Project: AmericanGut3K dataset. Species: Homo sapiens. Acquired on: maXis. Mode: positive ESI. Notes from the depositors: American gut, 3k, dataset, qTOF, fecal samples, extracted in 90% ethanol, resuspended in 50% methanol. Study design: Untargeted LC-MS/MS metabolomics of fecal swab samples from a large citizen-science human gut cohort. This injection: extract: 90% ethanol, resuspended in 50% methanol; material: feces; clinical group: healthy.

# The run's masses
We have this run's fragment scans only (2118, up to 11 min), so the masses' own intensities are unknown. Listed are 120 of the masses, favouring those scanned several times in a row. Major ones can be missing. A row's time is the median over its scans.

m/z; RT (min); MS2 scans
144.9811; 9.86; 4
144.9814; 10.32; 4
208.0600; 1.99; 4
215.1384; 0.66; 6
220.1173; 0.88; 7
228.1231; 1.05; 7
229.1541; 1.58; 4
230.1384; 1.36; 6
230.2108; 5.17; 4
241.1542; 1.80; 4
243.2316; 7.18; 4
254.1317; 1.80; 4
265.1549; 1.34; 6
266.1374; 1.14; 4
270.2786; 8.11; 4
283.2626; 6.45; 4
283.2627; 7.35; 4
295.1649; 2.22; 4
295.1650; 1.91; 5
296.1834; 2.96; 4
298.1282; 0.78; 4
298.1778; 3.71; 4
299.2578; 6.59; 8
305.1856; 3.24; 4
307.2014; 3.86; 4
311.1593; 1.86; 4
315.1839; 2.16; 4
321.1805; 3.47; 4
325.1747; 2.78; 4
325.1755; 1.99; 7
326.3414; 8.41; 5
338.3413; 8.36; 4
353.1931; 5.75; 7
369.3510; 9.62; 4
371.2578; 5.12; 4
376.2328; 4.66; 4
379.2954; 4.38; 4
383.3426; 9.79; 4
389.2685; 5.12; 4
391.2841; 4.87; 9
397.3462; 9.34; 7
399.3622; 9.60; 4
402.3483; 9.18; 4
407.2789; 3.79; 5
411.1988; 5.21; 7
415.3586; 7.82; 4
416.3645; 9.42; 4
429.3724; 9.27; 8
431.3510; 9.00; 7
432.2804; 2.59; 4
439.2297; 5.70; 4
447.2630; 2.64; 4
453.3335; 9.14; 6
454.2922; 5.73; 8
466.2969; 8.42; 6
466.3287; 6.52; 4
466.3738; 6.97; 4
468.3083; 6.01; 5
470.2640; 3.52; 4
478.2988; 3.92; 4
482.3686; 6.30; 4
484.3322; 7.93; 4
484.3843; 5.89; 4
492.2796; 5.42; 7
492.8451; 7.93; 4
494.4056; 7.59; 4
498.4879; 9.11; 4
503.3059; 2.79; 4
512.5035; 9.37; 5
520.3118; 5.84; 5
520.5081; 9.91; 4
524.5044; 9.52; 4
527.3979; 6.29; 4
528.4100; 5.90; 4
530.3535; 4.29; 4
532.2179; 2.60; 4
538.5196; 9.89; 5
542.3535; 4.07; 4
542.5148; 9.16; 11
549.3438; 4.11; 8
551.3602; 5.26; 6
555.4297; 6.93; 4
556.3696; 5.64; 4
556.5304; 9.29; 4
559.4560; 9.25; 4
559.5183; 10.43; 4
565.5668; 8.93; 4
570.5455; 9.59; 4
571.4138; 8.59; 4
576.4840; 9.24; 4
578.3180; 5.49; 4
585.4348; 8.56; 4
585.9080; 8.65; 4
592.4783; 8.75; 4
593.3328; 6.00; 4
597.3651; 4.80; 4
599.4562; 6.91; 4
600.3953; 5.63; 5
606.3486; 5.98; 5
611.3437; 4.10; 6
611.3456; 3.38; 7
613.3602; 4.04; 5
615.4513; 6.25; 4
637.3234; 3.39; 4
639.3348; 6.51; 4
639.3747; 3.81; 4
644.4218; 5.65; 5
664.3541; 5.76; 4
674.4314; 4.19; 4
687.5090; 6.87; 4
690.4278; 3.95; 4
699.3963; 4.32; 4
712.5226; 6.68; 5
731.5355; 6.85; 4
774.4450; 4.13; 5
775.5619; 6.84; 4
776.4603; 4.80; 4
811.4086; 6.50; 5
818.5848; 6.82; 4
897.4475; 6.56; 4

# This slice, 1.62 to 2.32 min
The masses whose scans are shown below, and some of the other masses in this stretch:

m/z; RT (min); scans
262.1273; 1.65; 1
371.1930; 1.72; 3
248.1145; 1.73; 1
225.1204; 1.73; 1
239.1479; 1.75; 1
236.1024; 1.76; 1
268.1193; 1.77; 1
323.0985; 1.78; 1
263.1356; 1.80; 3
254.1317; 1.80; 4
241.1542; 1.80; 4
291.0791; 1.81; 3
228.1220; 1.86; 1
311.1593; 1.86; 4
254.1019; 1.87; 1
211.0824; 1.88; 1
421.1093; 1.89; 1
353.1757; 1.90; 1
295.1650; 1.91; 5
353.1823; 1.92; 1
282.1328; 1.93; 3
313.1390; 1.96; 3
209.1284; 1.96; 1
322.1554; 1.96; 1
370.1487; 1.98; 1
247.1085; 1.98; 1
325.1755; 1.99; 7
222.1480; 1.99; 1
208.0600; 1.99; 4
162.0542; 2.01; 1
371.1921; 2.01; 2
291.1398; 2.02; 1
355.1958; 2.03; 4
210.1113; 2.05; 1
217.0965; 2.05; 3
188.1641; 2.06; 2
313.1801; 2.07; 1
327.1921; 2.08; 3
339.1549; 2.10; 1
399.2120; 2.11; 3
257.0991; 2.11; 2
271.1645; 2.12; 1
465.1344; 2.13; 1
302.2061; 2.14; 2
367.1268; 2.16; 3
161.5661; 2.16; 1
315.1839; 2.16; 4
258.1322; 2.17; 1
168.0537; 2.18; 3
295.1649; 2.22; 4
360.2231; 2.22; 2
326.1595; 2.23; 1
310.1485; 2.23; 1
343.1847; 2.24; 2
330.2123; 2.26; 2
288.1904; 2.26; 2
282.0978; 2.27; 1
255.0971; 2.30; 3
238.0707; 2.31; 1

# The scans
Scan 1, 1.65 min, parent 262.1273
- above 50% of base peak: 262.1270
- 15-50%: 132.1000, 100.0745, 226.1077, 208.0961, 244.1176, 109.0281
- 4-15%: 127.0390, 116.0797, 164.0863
Tentative composition C11H20NO6+. This scan alone may not settle the call.

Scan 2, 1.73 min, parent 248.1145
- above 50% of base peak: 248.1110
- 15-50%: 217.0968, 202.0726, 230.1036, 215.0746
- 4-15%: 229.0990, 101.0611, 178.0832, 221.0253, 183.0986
Neutral losses: H2O to 230.1036, C2H6O to 202.0726.

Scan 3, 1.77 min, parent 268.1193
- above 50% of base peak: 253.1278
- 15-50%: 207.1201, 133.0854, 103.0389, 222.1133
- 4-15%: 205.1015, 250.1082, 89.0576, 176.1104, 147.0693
Neutral losses: H2O to 250.1082, CH2O2 to 222.1133. Low-mass fragments fit 103.0389 C4H7O3+.

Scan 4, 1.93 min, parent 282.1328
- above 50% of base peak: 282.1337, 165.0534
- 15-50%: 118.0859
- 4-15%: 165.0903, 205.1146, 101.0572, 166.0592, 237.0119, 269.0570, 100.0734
Likely formula C14H19NO5 ([M+H]+, ion C14H20NO5+).
Peak formulas, by exact mass: 282.1337 = C14H20NO5+ (precursor); 165.0903 = C10H13O2+ loss of C4H7NO3; 165.0534 = C9H9O3+ loss of C5H11NO2; 118.0859 = C5H12NO2+ loss of C9H8O3

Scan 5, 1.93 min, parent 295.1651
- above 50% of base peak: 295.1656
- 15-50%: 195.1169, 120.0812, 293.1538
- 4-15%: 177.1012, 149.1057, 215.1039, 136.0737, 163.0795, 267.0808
Tentative composition C15H23N2O4+. This scan alone may not settle the call.

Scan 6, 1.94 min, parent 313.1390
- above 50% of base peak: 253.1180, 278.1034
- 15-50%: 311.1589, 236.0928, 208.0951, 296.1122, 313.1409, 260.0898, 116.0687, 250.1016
Tentative composition C14H21N2O6+.

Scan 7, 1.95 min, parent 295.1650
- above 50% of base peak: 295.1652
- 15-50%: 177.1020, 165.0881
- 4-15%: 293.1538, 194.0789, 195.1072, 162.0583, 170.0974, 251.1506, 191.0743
Ion formula C15H23N2O4+; adduct and structure open. This scan alone may not settle the call.

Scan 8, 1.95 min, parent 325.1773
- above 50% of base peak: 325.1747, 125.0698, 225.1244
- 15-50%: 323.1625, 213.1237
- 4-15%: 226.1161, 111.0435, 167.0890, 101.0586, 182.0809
Tentative composition C16H25N2O5+. This scan alone may not settle the call.

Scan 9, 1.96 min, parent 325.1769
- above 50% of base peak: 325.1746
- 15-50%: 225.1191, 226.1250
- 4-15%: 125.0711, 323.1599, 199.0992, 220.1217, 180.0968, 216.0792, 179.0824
Tentative composition C16H25N2O5+. This scan alone may not settle the call.

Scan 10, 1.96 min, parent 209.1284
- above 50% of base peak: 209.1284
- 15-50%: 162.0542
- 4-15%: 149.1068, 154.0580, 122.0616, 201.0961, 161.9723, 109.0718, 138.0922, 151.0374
Tentative composition C11H17N2O2+. This scan alone may not settle the call.

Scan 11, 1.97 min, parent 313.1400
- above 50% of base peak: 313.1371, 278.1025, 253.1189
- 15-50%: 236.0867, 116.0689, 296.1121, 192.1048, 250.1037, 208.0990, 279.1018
Tentative composition C14H21N2O6+. This scan alone may not settle the call.

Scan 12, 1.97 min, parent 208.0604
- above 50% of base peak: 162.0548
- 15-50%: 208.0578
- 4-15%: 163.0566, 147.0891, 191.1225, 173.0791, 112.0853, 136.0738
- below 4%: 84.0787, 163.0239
Likely formula C10H9NO4 ([M+H]+, ion C10H10NO4+). This scan alone may not settle the call.
Peak formulas, by exact mass: 208.0578 = C10H10NO4+ (precursor); 162.0548 = C9H8NO2+ loss of CH2O2

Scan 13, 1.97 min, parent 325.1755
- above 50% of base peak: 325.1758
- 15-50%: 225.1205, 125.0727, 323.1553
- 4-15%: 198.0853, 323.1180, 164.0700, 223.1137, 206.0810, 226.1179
Tentative composition C16H25N2O5+. This scan alone may not settle the call.

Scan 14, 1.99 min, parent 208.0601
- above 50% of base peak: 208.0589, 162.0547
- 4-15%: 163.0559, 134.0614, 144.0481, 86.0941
Likely formula C10H9NO4 ([M+H]+, ion C10H10NO4+). Class: Indoles and derivatives. This scan alone may not settle the call.
Chance of each structure for C10H9NO4 [M+H]+: 2-(7-hydroxy-2-oxo-1,3-dihydroindol-3-yl)acetic acid, O=C(O)CC1C(=O)Nc2c(O)cccc21 (12%); 2-(6-hydroxy-2-oxo-1,3-dihydroindol-3-yl)acetic acid, O=C(O)CC1C(=O)Nc2cc(O)ccc21 (4%); 2-(5-hydroxy-2-oxo-1,3-dihydroindol-3-yl)acetic acid, O=C(O)CC1C(=O)Nc2ccc(O)cc21 (in silico) (3%); something else (81%)
Peak formulas, by exact mass: 208.0589 = C10H10NO4+ (precursor); 162.0547 = C9H8NO2+ loss of CH2O2

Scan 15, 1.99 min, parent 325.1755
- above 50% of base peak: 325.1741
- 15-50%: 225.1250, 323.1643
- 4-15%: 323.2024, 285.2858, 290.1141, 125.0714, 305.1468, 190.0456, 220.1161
Tentative composition C16H25N2O5+. This scan alone may not settle the call.

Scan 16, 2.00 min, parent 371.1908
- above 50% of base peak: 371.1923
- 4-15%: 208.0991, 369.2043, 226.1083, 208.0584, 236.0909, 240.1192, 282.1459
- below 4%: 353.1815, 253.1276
No annotation.

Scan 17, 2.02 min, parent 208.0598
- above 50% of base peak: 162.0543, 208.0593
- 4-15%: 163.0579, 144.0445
Likely formula C10H9NO4 ([M+H]+, ion C10H10NO4+).
Peak formulas, by exact mass: 208.0593 = C10H10NO4+ (precursor); 162.0543 = C9H8NO2+ loss of CH2O2; 144.0445 = C9H6NO+ loss of CH2O2 + H2O

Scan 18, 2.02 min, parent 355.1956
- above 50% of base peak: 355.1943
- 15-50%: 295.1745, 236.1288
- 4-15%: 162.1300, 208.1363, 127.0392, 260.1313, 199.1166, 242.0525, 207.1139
Neutral losses: C2H4O2 to 295.1745. Low-mass fragments fit 127.0392 C6H7O3+.

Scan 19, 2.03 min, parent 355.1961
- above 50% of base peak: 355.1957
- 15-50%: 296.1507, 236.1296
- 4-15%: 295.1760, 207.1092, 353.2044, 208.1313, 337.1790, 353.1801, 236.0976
No confident match or formula.

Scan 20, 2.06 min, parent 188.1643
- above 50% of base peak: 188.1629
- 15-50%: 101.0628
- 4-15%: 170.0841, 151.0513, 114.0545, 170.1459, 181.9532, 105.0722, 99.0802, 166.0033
Tentative composition C10H22NO2+. The call may need more than this one scan.

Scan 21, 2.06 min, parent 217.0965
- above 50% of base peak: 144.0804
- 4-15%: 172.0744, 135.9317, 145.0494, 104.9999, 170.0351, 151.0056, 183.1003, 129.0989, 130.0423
Neutral losses: CH3NO to 172.0744. Formula candidates: C12H13N2O2+ 0.52. Under C12H13N2O2+: fragment formulas: 172.0744 C11H10NO+, 144.0804 C10H10N+.

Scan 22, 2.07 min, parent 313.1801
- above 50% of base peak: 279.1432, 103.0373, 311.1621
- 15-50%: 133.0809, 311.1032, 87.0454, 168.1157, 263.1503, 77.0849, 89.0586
Low-mass fragments fit 89.0586 C4H9O2+. Possible markers: 89.0586 (polyethylene glycol unit).

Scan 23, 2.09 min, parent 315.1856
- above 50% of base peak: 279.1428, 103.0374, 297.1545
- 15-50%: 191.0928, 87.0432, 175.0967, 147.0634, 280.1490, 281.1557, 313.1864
Low-mass fragments fit 87.0432 C4H7O2+.

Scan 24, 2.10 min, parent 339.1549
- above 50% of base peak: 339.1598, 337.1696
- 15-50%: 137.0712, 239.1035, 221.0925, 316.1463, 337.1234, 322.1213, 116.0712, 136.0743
Neutral losses: C8H13NO5 to 136.0743.

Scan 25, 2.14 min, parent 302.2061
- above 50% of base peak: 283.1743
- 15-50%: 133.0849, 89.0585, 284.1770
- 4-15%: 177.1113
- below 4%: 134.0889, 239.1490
Likely magnesium adduct ion: MgC16H31O2Na+.

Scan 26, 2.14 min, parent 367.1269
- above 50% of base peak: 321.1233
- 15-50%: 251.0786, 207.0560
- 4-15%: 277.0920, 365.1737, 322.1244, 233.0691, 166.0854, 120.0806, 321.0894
Likely formula C20H18N2O5 ([M+H]+, ion C20H19N2O5+). This scan alone may not settle the call.
Peak formulas, by exact mass: 321.1233 = C19H17N2O3+ loss of CH2O2; 277.0920 = C14H15NO5+•; 251.0786 = C12H13NO5+•; 233.0691 = C15H9N2O+ loss of C5H10O4; 166.0854 = C9H12NO2+; 120.0806 = C8H10N+

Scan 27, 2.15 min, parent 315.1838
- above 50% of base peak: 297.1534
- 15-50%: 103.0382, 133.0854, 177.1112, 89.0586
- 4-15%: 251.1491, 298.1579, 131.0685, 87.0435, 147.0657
Likely magnesium adduct ion: MgC15H31O3S+.

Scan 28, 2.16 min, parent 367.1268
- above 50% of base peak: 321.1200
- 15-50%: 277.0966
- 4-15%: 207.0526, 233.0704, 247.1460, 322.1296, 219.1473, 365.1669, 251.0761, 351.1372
Tentative composition C20H19N2O5+. This scan alone may not settle the call.
Peak formulas, by exact mass: 321.1200 = C19H17N2O3+ loss of CH2O2; 277.0966 = C17H13N2O2+ loss of C3H6O3; 247.1460 = C19H19+ loss of CN2O5; 233.0704 = C15H9N2O+ loss of C5H10O4; 207.0526 = C10H9NO4+•

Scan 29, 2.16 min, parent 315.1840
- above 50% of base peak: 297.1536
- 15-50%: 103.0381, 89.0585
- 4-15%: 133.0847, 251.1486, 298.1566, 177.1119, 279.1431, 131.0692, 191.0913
Likely magnesium adduct ion: MgC15H31O3S+.

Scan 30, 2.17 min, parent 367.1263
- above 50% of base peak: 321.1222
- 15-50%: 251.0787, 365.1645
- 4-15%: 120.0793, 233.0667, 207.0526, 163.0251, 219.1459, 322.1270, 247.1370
Tentative composition C18H18F3N2O3+.

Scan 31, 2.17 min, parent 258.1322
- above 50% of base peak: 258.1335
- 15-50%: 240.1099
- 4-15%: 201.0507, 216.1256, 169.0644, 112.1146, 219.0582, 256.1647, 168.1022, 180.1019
Low-mass fragments fit 168.1022 C9H14NO2+.

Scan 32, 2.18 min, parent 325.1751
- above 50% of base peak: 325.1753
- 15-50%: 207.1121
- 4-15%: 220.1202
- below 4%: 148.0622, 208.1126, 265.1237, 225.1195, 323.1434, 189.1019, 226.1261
Tentative composition C16H25N2O5+. This scan alone may not settle the call.
Peak formulas, by exact mass: 325.1753 = C16H25N2O5+ (precursor); 220.1202 = C12H16N2O2+•; 207.1121 = C11H15N2O2+ loss of C5H10O3; 189.1019 = C11H13N2O+ loss of C5H12O4; 148.0622 = C8H8N2O+•

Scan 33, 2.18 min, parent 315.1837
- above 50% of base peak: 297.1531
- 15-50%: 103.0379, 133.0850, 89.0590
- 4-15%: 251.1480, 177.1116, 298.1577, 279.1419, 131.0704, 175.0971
Likely magnesium adduct ion: MgC15H31O3S+.

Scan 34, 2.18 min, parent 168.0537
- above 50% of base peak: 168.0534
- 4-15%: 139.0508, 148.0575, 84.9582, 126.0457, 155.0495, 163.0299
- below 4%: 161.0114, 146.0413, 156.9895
Unknown.

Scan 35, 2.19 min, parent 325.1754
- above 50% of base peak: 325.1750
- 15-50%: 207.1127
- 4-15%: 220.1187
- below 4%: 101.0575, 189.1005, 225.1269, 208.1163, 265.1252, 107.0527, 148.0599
Tentative composition C16H25N2O5+. This scan alone may not settle the call.
Peak formulas, by exact mass: 325.1750 = C16H25N2O5+ (precursor); 220.1187 = C12H16N2O2+•; 207.1127 = C11H15N2O2+ loss of C5H10O3; 189.1005 = C11H13N2O+ loss of C5H12O4; 148.0599 = C5H10NO4+ loss of C11H15NO

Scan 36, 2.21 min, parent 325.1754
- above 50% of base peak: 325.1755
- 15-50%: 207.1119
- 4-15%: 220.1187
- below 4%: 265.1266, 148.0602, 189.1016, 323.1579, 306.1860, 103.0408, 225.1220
Tentative composition C16H25N2O5+. This scan alone may not settle the call.
Peak formulas, by exact mass: 325.1755 = C16H25N2O5+ (precursor); 225.1220 = C11H17N2O3+ loss of C5H8O2; 220.1187 = C12H16N2O2+•; 207.1119 = C11H15N2O2+ loss of C5H10O3; 189.1016 = C11H13N2O+ loss of C5H12O4; 148.0602 = C5H10NO4+ loss of C11H15NO

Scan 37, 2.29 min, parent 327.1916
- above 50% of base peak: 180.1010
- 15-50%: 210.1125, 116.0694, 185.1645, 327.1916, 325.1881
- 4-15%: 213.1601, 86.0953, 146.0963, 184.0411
Low-mass fragments fit 146.0963 C10H12N+, 116.0694 C5H10NO2+, 86.0953 C5H12N+. Formula candidates: C16H27N2O5+ 0.34.

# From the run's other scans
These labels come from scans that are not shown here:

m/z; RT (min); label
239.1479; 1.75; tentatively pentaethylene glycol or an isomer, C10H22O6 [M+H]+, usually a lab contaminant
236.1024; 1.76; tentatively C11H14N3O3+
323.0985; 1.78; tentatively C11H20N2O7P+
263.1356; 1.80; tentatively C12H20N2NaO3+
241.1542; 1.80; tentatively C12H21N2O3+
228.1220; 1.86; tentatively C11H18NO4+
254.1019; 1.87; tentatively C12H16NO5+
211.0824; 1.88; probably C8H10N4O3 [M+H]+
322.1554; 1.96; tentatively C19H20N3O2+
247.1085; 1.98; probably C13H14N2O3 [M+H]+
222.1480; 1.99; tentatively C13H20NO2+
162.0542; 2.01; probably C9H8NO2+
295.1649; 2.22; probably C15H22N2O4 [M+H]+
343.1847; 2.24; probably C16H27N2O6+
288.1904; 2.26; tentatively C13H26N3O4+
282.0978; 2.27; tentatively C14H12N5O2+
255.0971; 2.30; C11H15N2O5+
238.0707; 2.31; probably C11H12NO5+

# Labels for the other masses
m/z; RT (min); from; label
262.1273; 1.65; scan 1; tentatively C11H20NO6+
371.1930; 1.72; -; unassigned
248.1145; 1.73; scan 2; unassigned
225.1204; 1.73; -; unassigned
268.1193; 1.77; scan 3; unassigned
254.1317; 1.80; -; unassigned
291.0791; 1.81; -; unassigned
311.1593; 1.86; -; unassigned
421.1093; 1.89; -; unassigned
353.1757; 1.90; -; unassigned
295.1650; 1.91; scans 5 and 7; tentatively C15H23N2O4+
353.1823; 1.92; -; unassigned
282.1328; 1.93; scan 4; probably C14H19NO5 [M+H]+
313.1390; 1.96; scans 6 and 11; tentatively C14H21N2O6+
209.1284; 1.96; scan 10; tentatively C11H17N2O2+
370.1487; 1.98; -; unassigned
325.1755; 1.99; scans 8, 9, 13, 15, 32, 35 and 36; tentatively C16H25N2O5+
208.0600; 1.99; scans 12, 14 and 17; probably C10H9NO4 [M+H]+
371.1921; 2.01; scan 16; unassigned
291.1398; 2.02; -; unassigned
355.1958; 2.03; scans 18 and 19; unassigned
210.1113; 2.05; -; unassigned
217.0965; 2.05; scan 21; unassigned
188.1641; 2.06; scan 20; tentatively C10H22NO2+
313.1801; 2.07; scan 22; unassigned
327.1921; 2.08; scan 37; unassigned
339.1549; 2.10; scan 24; unassigned
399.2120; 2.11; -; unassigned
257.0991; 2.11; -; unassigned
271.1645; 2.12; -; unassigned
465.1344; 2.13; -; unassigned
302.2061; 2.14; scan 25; probably a magnesium adduct ion
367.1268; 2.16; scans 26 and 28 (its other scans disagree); probably C20H18N2O5 [M+H]+
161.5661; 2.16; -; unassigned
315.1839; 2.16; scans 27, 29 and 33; probably a magnesium adduct ion
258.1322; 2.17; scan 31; unassigned
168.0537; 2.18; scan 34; unassigned
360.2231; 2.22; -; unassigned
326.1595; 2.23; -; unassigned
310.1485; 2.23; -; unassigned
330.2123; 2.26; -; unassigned